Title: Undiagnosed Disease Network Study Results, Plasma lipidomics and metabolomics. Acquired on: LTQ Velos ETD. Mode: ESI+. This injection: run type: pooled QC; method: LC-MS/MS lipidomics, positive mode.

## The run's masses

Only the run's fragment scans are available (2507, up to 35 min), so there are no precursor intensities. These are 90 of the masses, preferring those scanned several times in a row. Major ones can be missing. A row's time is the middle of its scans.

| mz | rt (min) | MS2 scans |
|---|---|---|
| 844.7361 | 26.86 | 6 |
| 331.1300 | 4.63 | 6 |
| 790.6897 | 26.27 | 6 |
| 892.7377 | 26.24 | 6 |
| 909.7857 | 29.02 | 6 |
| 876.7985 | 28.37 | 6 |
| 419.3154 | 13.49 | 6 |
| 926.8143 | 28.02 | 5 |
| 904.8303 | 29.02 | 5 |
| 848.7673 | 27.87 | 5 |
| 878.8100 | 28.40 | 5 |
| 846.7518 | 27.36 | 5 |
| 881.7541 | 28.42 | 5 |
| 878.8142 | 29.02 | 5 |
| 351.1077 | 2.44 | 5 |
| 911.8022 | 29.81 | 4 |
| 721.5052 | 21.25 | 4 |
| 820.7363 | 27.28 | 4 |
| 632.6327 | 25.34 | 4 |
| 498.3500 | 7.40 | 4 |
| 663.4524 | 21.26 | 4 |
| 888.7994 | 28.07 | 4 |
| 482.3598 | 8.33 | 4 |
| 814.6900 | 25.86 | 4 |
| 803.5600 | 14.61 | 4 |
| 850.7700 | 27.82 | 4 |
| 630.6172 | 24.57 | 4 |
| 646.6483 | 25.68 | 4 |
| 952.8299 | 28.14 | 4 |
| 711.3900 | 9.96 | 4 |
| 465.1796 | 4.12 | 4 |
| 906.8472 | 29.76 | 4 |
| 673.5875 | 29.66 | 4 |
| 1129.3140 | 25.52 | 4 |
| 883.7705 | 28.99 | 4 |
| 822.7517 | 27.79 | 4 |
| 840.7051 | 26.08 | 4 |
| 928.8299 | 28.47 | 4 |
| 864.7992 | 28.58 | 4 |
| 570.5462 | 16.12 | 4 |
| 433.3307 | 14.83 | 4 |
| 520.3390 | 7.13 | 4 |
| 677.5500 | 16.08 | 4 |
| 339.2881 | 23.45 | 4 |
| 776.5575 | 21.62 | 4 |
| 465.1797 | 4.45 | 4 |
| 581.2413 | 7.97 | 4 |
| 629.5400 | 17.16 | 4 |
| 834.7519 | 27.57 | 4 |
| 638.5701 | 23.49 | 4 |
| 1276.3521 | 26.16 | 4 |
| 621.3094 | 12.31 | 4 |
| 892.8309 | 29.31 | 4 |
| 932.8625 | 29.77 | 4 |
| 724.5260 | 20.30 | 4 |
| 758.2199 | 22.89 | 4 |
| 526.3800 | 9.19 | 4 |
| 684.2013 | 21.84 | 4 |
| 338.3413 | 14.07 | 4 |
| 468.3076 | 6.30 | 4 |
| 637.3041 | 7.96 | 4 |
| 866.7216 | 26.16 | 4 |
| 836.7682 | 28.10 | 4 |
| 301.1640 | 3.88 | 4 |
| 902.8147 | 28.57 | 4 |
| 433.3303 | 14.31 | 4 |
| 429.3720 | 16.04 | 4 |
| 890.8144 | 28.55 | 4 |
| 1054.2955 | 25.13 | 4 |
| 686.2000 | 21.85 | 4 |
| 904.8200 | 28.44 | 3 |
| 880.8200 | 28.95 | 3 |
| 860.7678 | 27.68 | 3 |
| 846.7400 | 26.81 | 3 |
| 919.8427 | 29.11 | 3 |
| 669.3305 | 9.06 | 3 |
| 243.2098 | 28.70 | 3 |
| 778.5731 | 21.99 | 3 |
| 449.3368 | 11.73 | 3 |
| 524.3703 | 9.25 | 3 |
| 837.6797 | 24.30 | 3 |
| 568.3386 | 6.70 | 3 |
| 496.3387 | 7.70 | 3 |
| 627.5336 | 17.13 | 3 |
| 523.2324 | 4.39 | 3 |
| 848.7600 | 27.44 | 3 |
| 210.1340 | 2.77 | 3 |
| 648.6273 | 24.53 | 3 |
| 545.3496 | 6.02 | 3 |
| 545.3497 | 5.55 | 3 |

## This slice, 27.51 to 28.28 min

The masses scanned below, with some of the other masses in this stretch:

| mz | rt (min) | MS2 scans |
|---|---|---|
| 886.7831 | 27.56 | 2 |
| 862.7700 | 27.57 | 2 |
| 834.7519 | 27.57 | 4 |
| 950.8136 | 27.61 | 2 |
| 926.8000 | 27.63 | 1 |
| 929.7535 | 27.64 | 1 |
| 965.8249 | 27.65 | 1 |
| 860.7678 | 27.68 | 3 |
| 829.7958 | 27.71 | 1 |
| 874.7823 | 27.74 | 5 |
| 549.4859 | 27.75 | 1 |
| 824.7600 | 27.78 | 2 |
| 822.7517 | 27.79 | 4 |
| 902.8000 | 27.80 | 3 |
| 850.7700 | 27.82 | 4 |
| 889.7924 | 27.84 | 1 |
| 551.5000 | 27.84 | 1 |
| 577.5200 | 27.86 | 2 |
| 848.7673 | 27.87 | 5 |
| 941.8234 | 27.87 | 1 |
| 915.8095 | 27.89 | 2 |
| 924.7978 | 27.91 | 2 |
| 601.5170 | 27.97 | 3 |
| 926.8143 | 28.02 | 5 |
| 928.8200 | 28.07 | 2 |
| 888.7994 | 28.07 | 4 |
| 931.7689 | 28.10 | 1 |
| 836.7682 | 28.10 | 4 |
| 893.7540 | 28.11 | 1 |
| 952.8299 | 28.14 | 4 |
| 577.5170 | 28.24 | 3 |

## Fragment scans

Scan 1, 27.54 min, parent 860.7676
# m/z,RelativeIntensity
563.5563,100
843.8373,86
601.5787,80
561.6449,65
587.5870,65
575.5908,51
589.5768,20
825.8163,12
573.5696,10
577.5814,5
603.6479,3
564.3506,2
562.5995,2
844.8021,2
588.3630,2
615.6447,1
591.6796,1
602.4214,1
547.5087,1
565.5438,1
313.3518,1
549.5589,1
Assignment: Ion formula probably C54H102NO6+. A better scan would help confirm this.

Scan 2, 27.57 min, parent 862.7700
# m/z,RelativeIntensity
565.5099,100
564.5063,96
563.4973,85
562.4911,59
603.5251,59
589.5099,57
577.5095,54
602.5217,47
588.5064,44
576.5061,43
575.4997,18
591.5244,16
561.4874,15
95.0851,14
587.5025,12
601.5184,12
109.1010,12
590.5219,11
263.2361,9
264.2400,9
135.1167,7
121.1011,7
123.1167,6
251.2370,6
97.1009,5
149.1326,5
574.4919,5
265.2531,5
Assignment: Small ions: 149.1326 C11H17+, 135.1167 C10H15+, 123.1167 C9H15+, 121.1011 C9H13+, 109.1010 C8H13+, 97.1009 C7H13+, 95.0851 C7H11+.

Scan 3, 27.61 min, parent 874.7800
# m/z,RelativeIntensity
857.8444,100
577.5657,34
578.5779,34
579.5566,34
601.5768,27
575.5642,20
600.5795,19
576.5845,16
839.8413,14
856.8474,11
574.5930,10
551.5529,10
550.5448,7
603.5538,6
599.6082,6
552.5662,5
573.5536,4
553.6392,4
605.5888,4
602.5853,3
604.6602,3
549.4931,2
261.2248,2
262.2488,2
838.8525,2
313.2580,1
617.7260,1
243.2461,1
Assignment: Ion formula probably C55H104NO6+. A better scan would help confirm this.

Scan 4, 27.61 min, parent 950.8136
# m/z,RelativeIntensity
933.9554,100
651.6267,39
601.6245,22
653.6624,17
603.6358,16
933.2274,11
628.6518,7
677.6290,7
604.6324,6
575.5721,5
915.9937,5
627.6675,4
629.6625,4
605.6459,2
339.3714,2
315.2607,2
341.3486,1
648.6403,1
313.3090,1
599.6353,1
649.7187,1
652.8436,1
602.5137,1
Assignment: Composition C61H108NO6+; not identified further. A better scan would help confirm this. Much of the strong signal is not assigned to this ion.

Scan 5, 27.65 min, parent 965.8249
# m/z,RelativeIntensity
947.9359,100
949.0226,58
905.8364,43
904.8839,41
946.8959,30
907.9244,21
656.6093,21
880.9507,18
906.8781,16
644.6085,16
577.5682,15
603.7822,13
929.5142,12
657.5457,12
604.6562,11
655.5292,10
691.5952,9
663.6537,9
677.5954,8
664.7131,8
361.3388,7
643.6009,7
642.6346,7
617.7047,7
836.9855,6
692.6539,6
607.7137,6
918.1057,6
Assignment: Ion formula probably C61H109N2O6+. This ion alone may not settle the call.

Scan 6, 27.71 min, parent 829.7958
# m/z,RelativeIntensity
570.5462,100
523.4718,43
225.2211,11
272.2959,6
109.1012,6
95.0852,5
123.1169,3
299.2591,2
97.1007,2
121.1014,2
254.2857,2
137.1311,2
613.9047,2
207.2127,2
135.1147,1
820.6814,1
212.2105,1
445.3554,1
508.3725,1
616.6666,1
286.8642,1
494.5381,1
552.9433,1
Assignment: Small ions: 109.1012 C8H13+, 95.0852 C7H11+.

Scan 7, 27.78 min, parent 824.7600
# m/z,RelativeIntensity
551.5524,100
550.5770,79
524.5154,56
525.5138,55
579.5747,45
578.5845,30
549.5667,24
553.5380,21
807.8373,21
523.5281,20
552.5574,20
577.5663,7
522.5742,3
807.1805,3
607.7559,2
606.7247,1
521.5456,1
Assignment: Ion formula probably C51H100NO6+. The selected precursor is its M+2 isotope peak.

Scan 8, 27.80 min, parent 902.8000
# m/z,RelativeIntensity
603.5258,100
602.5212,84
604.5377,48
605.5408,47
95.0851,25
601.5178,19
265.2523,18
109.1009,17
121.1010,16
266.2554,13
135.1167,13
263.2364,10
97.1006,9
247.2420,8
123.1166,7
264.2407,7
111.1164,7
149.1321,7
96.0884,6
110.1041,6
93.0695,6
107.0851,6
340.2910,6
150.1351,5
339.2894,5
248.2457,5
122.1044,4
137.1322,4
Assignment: Small ions: 149.1321 C11H17+, 135.1167 C10H15+, 123.1166 C9H15+, 121.1010 C9H13+, 111.1164 C8H15+, 109.1009 C8H13+, 107.0851 C8H11+, 97.1006 C7H13+, 95.0851 C7H11+, 93.0695 C7H9+.

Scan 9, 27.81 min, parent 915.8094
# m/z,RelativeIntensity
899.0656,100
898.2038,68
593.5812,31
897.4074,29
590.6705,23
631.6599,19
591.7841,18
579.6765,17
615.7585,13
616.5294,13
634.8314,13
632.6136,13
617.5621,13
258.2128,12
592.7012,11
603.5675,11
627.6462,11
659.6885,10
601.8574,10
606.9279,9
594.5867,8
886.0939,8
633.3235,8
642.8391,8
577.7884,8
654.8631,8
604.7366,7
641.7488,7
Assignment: Ion formula probably C57H107N2O6+. This ion alone may not settle the call.

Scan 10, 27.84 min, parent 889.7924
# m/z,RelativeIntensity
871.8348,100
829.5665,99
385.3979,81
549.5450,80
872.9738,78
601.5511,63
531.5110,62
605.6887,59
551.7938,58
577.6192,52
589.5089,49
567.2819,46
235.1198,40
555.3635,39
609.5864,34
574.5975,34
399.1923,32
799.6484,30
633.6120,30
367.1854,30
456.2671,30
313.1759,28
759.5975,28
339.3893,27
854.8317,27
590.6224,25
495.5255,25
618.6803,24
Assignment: Ion formula probably C55H105N2O6+. This ion alone may not settle the call.

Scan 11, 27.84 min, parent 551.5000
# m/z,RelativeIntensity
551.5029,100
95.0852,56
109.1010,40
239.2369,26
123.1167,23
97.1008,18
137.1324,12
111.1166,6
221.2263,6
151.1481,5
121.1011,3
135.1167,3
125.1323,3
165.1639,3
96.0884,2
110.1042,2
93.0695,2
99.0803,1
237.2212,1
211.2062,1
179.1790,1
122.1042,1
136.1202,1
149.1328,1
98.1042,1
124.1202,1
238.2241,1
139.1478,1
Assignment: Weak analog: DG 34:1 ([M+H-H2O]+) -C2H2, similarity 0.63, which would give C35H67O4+. Tentative formulas, best first: C35H67O4+, score 0.46. Small ions: 165.1639 C12H21+, 151.1481 C11H19+, 137.1324 C10H17+, 135.1167 C10H15+, 125.1323 C9H17+, 123.1167 C9H15+, 121.1011 C9H13+, 111.1166 C8H15+, 109.1010 C8H13+, 97.1008 C7H13+, 95.0852 C7H11+.

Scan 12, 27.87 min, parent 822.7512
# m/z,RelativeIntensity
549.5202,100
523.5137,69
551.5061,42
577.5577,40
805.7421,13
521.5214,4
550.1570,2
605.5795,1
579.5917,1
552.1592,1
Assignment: Ion formula probably C51H100NO6+. A better scan would help confirm this.

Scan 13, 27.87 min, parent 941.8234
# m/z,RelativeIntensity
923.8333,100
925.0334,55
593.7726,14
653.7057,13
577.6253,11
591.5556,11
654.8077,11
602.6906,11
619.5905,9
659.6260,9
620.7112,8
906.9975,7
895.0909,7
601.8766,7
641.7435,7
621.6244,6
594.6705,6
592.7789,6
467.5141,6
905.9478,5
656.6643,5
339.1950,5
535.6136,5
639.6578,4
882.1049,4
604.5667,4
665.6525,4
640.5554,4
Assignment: Ion formula probably C59H109N2O6+. This ion alone may not settle the call.

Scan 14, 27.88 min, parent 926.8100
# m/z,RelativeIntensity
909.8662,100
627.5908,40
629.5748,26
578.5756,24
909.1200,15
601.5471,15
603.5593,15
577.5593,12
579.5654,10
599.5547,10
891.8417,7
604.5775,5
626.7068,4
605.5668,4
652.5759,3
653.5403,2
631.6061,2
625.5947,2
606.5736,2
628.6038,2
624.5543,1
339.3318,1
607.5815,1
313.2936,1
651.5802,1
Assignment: Ion formula probably C59H106NO6+. The selected precursor is its M+2 isotope peak.

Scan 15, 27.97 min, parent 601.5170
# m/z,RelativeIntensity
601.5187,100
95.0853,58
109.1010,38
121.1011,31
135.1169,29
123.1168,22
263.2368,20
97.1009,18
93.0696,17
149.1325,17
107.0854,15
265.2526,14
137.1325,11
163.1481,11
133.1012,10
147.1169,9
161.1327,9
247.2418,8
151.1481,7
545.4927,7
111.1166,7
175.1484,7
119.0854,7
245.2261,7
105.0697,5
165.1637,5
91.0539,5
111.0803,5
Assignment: Ion formula probably C39H69O4+.
Assigned peaks: 91.0539 C7H7+; 93.0696 C7H9+; 95.0853 C7H11+; 97.1009 C7H13+; 105.0697 C8H9+; 107.0854 C8H11+; 109.1010 C8H13+; 111.0803 C7H11O+; 111.1166 C8H15+; 119.0854 C9H11+; 121.1011 C9H13+; 123.1168 C9H15+; 133.1012 C10H13+; 135.1169 C10H15+; 137.1325 C10H17+; 147.1169 C11H15+; 149.1325 C11H17+; 151.1481 C11H19+; 161.1327 C12H17+; 163.1481 C12H19+; 165.1637 C12H21+; 175.1484 C13H19+; 245.2261 C18H29+; 247.2418 C18H31+; 263.2368 C18H31O+; 265.2526 C18H33O+; 545.4927 C36H65O3+ loss of C3H4O; 601.5187 C39H69O4+ (precursor)

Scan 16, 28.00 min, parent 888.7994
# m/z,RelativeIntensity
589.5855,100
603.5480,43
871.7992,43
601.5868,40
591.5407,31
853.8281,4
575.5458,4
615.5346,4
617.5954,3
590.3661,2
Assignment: Ion formula probably C56H106NO6+.

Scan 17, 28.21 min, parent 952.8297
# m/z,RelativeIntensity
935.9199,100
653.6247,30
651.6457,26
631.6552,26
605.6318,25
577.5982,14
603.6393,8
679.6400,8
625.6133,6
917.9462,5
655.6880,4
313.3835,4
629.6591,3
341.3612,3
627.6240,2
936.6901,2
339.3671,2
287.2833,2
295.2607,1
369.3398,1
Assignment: Ion formula probably C61H110NO6+. A better scan would help confirm this.

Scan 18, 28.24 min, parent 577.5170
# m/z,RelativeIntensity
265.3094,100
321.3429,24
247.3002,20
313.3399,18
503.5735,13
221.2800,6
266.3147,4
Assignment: Ion formula probably C37H69O4+. A better scan would help confirm this.

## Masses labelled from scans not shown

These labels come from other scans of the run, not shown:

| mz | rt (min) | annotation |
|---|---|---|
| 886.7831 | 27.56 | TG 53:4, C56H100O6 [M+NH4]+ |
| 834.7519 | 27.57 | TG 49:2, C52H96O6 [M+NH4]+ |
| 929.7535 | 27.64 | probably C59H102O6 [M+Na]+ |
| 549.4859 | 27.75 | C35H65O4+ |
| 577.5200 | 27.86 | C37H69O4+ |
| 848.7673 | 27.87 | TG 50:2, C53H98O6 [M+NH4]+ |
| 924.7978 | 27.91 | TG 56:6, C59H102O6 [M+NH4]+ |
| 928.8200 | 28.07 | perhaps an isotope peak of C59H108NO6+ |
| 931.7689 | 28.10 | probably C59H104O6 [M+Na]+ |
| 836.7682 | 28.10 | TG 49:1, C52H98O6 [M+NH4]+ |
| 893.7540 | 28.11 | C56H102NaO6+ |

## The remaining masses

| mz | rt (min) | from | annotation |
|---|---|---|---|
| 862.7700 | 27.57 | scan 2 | unknown |
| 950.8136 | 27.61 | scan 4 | probably C61H108NO6+ (the spectrum may be mixed) |
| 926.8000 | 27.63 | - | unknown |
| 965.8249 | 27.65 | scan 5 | tentatively C61H109N2O6+ |
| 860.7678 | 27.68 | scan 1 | tentatively C54H102NO6+ |
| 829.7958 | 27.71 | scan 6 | unknown |
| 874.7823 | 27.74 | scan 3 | tentatively C55H104NO6+ |
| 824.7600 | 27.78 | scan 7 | perhaps an isotope peak of C51H100NO6+ |
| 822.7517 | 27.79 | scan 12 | tentatively C51H100NO6+ |
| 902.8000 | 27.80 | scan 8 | unknown |
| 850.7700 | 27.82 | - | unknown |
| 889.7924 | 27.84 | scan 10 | tentatively C55H105N2O6+ |
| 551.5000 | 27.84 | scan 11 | unknown |
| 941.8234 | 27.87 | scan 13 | tentatively C59H109N2O6+ |
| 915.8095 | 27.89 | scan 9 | tentatively C57H107N2O6+ |
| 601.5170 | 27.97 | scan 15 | tentatively C39H69O4+ |
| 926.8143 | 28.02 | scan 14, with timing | probably [M+NH4]+ of the molecule that gives 931.7689 (C59H104O6) |
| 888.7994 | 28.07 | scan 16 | tentatively C56H106NO6+ |
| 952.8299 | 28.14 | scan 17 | tentatively C61H110NO6+ |
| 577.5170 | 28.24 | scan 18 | tentatively C37H69O4+ |

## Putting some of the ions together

- At 28.10 min, 2 masses probably come from one molecule, C59H104O6: 931.7689 [M+Na]+ and 926.8143 [M+NH4]+.